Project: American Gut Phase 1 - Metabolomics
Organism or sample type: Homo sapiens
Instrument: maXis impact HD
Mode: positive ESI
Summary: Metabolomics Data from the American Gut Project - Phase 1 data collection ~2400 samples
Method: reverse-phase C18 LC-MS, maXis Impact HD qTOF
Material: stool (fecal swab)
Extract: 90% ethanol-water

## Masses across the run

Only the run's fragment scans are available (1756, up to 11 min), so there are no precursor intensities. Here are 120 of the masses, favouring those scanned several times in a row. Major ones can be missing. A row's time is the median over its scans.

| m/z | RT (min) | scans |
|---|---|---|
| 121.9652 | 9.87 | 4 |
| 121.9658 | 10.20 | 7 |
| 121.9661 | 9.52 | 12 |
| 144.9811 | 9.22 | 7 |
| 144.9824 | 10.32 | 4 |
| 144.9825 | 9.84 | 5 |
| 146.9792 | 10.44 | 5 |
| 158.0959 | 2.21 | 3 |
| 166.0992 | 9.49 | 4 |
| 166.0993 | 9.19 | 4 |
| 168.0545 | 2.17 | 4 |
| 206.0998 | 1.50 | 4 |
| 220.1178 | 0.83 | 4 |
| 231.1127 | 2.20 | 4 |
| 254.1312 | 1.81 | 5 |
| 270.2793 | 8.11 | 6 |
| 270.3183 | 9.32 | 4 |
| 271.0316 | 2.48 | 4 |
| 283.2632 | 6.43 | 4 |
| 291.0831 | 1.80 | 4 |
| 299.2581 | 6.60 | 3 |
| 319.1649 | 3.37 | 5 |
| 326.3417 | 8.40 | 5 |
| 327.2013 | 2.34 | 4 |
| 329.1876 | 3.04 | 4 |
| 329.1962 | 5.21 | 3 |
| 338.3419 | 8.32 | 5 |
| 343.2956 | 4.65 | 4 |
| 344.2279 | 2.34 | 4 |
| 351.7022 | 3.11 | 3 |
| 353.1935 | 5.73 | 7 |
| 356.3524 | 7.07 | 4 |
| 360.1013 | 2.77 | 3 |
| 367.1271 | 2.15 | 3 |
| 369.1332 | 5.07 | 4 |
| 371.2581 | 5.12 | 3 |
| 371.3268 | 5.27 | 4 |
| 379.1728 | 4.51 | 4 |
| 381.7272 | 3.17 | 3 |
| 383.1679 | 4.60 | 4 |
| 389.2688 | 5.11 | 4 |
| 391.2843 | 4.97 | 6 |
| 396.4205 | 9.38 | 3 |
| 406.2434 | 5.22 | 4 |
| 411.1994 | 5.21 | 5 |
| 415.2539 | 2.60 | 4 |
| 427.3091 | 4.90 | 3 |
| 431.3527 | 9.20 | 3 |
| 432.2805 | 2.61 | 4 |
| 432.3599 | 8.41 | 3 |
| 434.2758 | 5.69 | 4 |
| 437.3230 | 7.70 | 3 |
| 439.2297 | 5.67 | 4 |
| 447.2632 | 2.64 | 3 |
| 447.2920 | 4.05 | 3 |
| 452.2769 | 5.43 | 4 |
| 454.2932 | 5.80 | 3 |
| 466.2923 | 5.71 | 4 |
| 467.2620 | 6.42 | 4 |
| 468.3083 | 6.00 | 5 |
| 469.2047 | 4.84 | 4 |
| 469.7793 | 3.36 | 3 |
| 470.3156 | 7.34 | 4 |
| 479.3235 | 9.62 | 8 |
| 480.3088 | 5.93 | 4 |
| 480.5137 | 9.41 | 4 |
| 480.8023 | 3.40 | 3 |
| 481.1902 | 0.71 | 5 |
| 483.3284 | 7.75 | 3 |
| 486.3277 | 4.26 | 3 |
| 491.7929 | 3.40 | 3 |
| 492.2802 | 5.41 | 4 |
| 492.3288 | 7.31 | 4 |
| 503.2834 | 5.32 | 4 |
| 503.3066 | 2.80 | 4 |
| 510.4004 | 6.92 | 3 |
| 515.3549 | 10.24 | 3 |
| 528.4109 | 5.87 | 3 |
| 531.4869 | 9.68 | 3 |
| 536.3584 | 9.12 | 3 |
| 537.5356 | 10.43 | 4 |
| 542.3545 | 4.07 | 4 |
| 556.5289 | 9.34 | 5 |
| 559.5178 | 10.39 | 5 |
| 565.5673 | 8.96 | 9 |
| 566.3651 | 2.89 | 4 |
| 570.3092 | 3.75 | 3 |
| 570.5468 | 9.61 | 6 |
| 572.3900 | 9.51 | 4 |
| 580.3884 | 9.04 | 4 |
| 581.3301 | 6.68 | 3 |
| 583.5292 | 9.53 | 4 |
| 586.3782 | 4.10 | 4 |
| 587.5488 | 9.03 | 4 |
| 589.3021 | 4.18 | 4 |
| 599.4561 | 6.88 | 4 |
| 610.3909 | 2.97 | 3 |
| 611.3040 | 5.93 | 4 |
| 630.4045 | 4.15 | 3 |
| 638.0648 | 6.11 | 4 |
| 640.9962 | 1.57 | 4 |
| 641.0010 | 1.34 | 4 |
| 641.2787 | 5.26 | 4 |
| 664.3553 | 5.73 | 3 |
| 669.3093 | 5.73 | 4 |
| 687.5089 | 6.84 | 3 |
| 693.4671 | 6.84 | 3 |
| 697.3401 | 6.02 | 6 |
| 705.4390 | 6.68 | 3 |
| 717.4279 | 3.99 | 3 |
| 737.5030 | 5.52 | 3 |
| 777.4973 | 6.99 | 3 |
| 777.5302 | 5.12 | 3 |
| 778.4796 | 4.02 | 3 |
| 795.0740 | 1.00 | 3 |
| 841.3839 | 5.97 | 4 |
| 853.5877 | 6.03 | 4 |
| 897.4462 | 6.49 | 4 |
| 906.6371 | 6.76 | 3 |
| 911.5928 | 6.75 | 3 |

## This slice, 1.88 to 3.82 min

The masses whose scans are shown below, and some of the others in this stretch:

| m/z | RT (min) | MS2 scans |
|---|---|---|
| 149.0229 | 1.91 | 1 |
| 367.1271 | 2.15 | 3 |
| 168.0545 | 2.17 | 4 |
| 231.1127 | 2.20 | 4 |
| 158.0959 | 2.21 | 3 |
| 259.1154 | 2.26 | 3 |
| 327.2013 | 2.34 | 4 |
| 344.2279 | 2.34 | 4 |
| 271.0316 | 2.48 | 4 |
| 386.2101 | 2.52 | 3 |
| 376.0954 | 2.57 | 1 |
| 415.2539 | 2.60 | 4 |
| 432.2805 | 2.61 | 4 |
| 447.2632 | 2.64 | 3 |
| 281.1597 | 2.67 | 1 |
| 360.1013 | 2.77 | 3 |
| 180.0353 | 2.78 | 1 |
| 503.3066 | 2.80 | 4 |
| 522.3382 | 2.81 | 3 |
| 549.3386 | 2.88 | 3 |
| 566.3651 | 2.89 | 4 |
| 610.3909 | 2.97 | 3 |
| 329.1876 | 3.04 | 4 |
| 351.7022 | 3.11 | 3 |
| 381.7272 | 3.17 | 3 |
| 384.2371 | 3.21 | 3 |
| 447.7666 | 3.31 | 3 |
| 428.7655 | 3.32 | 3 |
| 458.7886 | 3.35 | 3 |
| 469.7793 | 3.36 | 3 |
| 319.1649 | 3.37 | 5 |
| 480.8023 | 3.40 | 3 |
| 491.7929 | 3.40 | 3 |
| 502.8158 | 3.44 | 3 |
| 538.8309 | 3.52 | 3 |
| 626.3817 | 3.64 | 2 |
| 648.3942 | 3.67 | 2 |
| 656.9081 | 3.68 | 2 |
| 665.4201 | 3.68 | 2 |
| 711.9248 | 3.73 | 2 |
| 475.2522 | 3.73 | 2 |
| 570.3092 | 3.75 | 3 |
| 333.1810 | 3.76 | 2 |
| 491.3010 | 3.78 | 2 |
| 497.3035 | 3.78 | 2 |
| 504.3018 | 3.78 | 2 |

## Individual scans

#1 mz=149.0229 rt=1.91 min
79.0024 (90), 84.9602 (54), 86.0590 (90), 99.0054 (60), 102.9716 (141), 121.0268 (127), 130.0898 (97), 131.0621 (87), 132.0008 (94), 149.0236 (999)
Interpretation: Tentative composition C8H5O3+. This scan alone may not settle the call.

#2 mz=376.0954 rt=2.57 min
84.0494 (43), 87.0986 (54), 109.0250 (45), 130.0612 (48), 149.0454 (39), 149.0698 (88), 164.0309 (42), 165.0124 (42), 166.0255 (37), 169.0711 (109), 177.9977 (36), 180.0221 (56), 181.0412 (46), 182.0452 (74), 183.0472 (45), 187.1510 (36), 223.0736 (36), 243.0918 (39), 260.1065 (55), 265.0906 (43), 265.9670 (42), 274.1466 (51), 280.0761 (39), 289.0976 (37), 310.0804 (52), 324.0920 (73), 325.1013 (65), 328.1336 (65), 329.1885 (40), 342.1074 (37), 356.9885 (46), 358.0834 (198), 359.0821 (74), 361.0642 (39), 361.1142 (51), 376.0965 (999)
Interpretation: Tentative composition C17H18N3O5S+. This scan alone may not settle the call.

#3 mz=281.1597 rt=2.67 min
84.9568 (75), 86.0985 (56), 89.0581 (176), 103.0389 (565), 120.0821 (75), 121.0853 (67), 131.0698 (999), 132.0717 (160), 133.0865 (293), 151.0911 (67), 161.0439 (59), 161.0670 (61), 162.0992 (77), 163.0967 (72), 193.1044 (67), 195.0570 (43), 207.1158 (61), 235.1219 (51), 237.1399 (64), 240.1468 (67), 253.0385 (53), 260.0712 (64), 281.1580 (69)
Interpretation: Likely formula C12H24O7 ([M+H]+, ion C12H25O7+). This scan alone may not settle the call.
Candidates for C12H24O7 [M+H]+, with the chance of each: CCOC(=O)COCCOCCOCCOCCO 0.12; not listed 0.88
Peak assignments: 281.1580: precursor; 163.0967: C7H15O4+ (C5H10O3 lost); 131.0698: C6H11O3+ (C6H14O4 lost); 121.0853: C5H13O3+ (C7H12O4 lost); 103.0389: C4H7O3+ (C8H18O4 lost)

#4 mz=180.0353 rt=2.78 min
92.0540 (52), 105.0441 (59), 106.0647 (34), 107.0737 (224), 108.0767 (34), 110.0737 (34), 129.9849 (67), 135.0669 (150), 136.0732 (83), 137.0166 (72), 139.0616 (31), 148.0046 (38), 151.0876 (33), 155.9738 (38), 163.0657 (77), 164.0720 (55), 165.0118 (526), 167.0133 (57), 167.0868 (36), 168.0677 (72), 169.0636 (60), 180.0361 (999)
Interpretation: Low-mass fragments fit 106.0647 C7H8N+, 105.0441 C6H5N2+. No formula scored well. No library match.

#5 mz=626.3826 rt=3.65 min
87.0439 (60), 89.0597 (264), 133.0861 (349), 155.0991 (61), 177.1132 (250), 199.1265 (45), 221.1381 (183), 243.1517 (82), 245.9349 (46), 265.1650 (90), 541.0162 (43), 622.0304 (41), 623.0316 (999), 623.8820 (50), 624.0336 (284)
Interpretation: Low-mass fragments fit 89.0597 C4H9O2+, 87.0439 C4H7O2+. Often a marker: 89.0597 (polyethylene glycol unit); isomers are possible. No formula scored well. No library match.

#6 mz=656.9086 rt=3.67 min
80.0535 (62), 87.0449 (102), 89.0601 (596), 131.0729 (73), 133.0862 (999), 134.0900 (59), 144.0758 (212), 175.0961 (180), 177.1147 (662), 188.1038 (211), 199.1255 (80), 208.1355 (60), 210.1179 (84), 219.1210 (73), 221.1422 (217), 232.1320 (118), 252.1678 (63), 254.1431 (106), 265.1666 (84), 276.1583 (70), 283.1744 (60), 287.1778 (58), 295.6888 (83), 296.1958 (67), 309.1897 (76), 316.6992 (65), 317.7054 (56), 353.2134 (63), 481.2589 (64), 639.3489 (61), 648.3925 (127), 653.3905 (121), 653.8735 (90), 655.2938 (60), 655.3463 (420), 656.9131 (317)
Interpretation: Low-mass fragments fit 144.0758 C5H10N3O2+, 89.0601 C4H9O2+, 87.0449 C4H7O2+. Often a marker: 89.0601 (polyethylene glycol unit); isomers are possible. No formula scored well. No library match.

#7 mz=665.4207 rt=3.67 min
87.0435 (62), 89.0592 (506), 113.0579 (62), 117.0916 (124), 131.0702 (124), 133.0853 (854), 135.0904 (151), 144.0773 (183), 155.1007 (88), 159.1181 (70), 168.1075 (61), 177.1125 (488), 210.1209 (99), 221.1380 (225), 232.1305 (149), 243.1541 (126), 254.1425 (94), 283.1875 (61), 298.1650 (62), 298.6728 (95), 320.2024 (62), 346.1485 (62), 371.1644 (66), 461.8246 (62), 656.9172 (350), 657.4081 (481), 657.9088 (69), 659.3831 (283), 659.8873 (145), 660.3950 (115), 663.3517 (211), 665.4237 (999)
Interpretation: Tentative composition C32H66KO11+. This scan alone may not settle the call.
Candidates for C32H66O11 [M+K]+, with the chance of each: CCCCCCCCCCCCOCCOCCOCCOCCOCCOCCOCCOCCOCCOCCO 0.24; not listed 0.76
Peak assignments: 665.4237: precursor; 254.1425: C16H23K+•; 221.1380: C10H21O5+; 177.1125: C8H17O4+; 131.0702: C6H11O3+; 117.0916: C6H13O2+; 89.0592: C4H9O2+; 87.0435: C4H7O2+

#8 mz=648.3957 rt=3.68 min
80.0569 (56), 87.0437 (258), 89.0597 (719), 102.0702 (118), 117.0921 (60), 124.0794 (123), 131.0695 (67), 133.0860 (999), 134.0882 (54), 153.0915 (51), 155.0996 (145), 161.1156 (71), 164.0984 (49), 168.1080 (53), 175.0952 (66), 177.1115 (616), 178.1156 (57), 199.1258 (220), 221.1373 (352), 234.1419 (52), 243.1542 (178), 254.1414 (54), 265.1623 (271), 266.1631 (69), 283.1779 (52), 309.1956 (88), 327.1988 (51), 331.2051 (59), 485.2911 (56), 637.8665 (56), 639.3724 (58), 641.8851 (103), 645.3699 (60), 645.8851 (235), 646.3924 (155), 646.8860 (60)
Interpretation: Tentative composition C32H58NO12+. This scan alone may not settle the call.
Peak assignments: 485.2911: C29H41O6+; 331.2051: C24H27O+; 221.1373: C10H21O5+; 177.1115: C8H17O4+; 153.0915: C9H13O2+; 131.0695: C6H11O3+; 89.0597: C4H9O2+; 87.0437: C4H7O2+

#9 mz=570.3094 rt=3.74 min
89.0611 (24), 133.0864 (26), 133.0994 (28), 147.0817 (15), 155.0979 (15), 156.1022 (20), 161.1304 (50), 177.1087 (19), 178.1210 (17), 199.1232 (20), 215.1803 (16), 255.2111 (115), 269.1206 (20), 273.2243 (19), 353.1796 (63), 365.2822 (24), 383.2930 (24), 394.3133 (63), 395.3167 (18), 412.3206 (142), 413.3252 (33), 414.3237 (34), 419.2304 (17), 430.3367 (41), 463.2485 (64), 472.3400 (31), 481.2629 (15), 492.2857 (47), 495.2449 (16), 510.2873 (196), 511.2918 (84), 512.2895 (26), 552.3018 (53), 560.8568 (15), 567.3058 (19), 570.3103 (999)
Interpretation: Likely formula C29H47NO8S ([M+H]+, ion C29H48NO8S+). Likely class: Steroids and steroid derivatives.
Peak assignments: 570.3103: precursor; 552.3018: C29H46NO7S+ (H2O lost); 510.2873: C27H44NO6S+ (C2H4O2 lost); 481.2629: C26H41O6S+ (C3H7NO2 lost); 463.2485: C26H39O5S+ (C3H9NO3 lost); 412.3206: C27H42NO2+ (C2H6O6S lost); 394.3133: C24H44NOS+ (C5H4O7 lost); 383.2930: C26H39O2+ (C3H9NO6S lost); 365.2822: C26H37O+; 353.1796: C19H29O4S+; 273.2243: C16H33OS+; 269.1206: C14H21O3S+; 255.2111: C19H27+; 215.1803: C16H23+; 156.1022: C8H14NO2+

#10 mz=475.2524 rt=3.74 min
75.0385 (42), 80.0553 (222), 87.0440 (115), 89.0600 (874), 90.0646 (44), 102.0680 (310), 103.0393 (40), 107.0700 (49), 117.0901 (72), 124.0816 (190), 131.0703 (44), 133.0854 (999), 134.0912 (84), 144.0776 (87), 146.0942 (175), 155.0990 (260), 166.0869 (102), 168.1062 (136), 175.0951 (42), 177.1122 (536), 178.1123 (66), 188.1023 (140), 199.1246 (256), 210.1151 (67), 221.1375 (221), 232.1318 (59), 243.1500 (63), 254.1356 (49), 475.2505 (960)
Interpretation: Tentative composition C21H40NaO10+. Another ion of the same compound would help confirm this.
Peak assignments: 475.2505: precursor; 221.1375: C10H21O5+; 177.1122: C8H17O4+; 131.0703: C6H11O3+; 117.0901: C6H13O2+; 107.0700: C4H11O3+; 103.0393: C4H7O3+; 89.0600: C4H9O2+; 87.0440: C4H7O2+

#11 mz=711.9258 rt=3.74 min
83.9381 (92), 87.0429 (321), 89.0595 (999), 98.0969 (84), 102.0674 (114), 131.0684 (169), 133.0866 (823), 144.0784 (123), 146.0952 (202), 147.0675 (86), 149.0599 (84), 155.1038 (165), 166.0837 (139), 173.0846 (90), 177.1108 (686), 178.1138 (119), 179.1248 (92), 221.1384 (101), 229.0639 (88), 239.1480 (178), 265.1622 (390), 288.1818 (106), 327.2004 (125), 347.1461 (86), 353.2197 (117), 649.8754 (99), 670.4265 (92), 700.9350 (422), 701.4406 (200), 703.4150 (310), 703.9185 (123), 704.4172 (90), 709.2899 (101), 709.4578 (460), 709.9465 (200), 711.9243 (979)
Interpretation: Low-mass fragments fit 98.0969 C6H12N+, 89.0595 C4H9O2+. Often a marker: 89.0595 (polyethylene glycol unit); isomers are possible. No formula scored well. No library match.

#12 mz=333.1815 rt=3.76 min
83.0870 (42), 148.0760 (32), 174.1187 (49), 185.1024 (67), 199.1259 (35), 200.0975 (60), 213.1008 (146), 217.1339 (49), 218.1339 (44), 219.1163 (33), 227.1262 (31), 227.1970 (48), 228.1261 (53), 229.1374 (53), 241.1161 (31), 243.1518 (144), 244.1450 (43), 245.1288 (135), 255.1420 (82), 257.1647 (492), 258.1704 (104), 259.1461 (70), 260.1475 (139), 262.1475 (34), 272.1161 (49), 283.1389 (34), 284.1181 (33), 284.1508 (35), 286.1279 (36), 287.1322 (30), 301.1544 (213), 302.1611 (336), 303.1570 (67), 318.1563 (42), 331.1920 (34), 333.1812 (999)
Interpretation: Likely formula C18H24N2O4 ([M+H]+, ion C18H25N2O4+).
Candidates for C18H24N2O4 [M+H]+, with the chance of each: COC1=C(Nc2ccc(OC)cc2)CC(C)(C)CC1=NCC(=O)O 0.14; CCCc1cc2c(O)c(C(=O)OC)cnc2cc1N(CC)CCO (in silico) 0.03; not listed 0.83
Peak assignments: 333.1812: precursor; 302.1611: C17H22N2O3+•; 301.1544: C17H21N2O3+ (CH4O lost); 272.1161: C15H16N2O3+•; 257.1647: C16H21N2O+ (C2H4O3 lost); 245.1288: C14H17N2O2+ (C4H8O2 lost); 228.1261: C14H16N2O+•; 219.1163: C17H15+; 217.1339: C13H17N2O+ (C5H8O3 lost); 213.1008: C10H15NO4+•; 148.0760: C9H10NO+ (C9H15NO3 lost)

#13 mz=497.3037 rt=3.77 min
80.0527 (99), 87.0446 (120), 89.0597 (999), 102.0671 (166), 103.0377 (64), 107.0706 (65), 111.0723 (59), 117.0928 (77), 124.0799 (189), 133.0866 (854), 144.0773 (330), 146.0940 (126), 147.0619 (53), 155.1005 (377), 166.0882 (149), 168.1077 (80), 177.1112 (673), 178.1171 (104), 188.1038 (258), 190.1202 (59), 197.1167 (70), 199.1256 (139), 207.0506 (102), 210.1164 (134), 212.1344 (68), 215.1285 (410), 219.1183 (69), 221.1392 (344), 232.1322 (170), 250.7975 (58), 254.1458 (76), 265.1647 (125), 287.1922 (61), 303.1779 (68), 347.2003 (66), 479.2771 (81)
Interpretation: Low-mass fragments fit 107.0706 C4H11O3+, 89.0597 C4H9O2+, 87.0446 C4H7O2+. Often a marker: 89.0597 (polyethylene glycol unit); isomers are possible. No formula scored well. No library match.

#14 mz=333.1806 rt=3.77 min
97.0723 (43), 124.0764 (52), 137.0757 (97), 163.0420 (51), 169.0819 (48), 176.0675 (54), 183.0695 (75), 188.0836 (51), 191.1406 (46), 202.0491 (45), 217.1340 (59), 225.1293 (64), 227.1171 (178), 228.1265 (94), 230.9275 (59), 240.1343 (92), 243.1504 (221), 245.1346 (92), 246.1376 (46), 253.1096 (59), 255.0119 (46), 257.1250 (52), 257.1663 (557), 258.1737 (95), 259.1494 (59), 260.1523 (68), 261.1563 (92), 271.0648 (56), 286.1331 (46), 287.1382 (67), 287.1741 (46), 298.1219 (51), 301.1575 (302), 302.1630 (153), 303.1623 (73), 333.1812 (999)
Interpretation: Tentative composition C18H25N2O4+.
Peak assignments: 333.1812: precursor; 302.1630: C17H22N2O3+•; 287.1741: C17H23N2O2+ (CH2O2 lost); 287.1382: C16H19N2O3+ (C2H6O lost); 260.1523: C15H20N2O2+•; 258.1737: C16H22N2O+•; 257.1663: C16H21N2O+ (C2H4O3 lost); 253.1096: C16H15NO2+•; 243.1504: C15H19N2O+ (C3H6O3 lost); 240.1343: C13H20O4+•; 228.1265: C14H16N2O+•; 227.1171: C14H15N2O+ (C4H10O3 lost); 217.1340: C13H17N2O+ (C5H8O3 lost); 202.0491: C11H8NO3+ (C7H17NO lost); 124.0764: C7H10NO+

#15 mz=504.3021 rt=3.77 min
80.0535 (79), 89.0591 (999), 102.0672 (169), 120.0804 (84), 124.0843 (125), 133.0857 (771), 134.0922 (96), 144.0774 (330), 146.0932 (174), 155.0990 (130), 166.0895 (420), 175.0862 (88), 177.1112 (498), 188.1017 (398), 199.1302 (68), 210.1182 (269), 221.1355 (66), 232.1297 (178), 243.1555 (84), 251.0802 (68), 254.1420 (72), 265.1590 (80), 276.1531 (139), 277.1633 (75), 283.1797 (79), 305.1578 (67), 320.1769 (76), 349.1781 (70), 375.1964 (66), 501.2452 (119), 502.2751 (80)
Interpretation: Tentative composition C21H46NO12+. This scan alone may not settle the call.
Peak assignments: 277.1633: C13H25O6+; 265.1590: C19H21O+; 177.1112: C8H17O4+; 120.0804: C8H10N+; 89.0591: C4H9O2+

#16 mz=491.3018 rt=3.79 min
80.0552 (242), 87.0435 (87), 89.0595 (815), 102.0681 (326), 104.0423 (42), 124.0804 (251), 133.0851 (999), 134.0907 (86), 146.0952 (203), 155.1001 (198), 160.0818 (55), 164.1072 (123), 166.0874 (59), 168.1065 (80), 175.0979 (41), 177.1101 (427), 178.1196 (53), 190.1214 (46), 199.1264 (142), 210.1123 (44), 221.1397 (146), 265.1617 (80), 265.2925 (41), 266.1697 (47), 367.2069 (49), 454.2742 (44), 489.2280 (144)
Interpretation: Tentative composition C28H43O7+. Another ion of the same compound would help confirm this.
Peak assignments: 87.0435: C4H7O2+

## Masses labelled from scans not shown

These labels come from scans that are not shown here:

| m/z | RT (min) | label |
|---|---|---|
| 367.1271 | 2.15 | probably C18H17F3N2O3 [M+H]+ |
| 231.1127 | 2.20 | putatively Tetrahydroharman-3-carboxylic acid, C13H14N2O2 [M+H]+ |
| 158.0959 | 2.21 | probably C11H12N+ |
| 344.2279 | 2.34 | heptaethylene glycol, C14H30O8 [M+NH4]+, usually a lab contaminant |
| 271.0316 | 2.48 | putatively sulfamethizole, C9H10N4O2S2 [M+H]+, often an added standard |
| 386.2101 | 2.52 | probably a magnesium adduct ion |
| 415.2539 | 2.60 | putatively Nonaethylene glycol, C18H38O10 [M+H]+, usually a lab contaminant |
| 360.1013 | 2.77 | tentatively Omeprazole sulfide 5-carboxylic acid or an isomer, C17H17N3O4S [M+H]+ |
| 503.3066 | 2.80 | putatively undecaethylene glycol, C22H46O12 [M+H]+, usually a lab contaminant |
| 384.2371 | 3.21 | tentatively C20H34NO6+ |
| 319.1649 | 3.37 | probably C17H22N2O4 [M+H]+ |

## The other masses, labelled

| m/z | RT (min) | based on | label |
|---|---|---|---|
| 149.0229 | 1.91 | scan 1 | tentatively C8H5O3+ |
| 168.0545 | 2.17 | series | probably a PEG-type polymer or detergent, one of a series 44.026 Da apart in neutral mass |
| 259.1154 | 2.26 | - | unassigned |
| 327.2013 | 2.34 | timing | probably [M+H]+ of the molecule that gives 344.2279 (heptaethylene glycol), usually a lab contaminant |
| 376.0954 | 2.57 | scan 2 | tentatively C17H18N3O5S+ |
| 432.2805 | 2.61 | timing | probably [M+NH4]+ of the molecule that gives 415.2539 (putatively Nonaethylene glycol), usually a lab contaminant |
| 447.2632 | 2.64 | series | probably a PEG-type polymer or detergent, one of a series 44.026 Da apart in neutral mass |
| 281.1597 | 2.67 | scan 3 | probably C12H24O7 [M+H]+ |
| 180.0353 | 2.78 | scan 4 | unassigned |
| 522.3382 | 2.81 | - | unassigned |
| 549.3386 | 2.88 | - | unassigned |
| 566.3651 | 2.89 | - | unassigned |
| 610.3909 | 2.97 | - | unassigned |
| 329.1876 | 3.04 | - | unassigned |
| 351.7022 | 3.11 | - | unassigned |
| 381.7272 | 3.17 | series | probably a PEG-type polymer or detergent, one of a series 44.026 Da apart in neutral mass |
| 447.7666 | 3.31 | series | probably a PEG-type polymer or detergent, one of a series 44.026 Da apart in neutral mass |
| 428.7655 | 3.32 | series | probably a PEG-type polymer or detergent, one of a series 44.026 Da apart in neutral mass |
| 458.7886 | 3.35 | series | probably a PEG-type polymer or detergent, one of a series 44.026 Da apart in neutral mass |
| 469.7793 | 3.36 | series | probably a PEG-type polymer or detergent, one of a series 44.026 Da apart in neutral mass |
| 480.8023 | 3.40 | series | probably a PEG-type polymer or detergent, one of a series 44.026 Da apart in neutral mass |
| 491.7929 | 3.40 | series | probably a PEG-type polymer or detergent, one of a series 44.026 Da apart in neutral mass |
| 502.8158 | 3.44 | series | probably a PEG-type polymer or detergent, one of a series 44.026 Da apart in neutral mass |
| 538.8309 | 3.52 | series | probably a PEG-type polymer or detergent, one of a series 44.026 Da apart in neutral mass |
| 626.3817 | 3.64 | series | probably a PEG-type polymer or detergent, one of a series 44.026 Da apart in neutral mass |
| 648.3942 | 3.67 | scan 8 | tentatively C32H58NO12+, in a PEG-type series, so probably a contaminant |
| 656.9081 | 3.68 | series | probably a PEG-type polymer or detergent, one of a series 44.026 Da apart in neutral mass |
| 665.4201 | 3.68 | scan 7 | tentatively C32H66KO11+ |
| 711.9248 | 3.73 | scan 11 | unassigned |
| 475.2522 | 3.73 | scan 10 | tentatively C21H40NaO10+ |
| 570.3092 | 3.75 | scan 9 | probably C29H47NO8S [M+H]+ |
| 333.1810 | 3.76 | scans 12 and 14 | probably C18H24N2O4 [M+H]+ |
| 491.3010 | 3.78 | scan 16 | tentatively C28H43O7+, in a PEG-type series, so probably a contaminant |
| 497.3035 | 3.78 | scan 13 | unassigned |
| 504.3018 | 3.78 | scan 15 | tentatively C21H46NO12+ |

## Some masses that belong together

- At 2.34 min, 2 masses probably come from one molecule, heptaethylene glycol (C14H30O8), usually a lab contaminant: 344.2279 [M+NH4]+ and 327.2013 [M+H]+.
- At 2.60 min, 2 masses probably come from one molecule, putatively Nonaethylene glycol (C18H38O10), usually a lab contaminant: 415.2539 [M+H]+ and 432.2805 [M+NH4]+.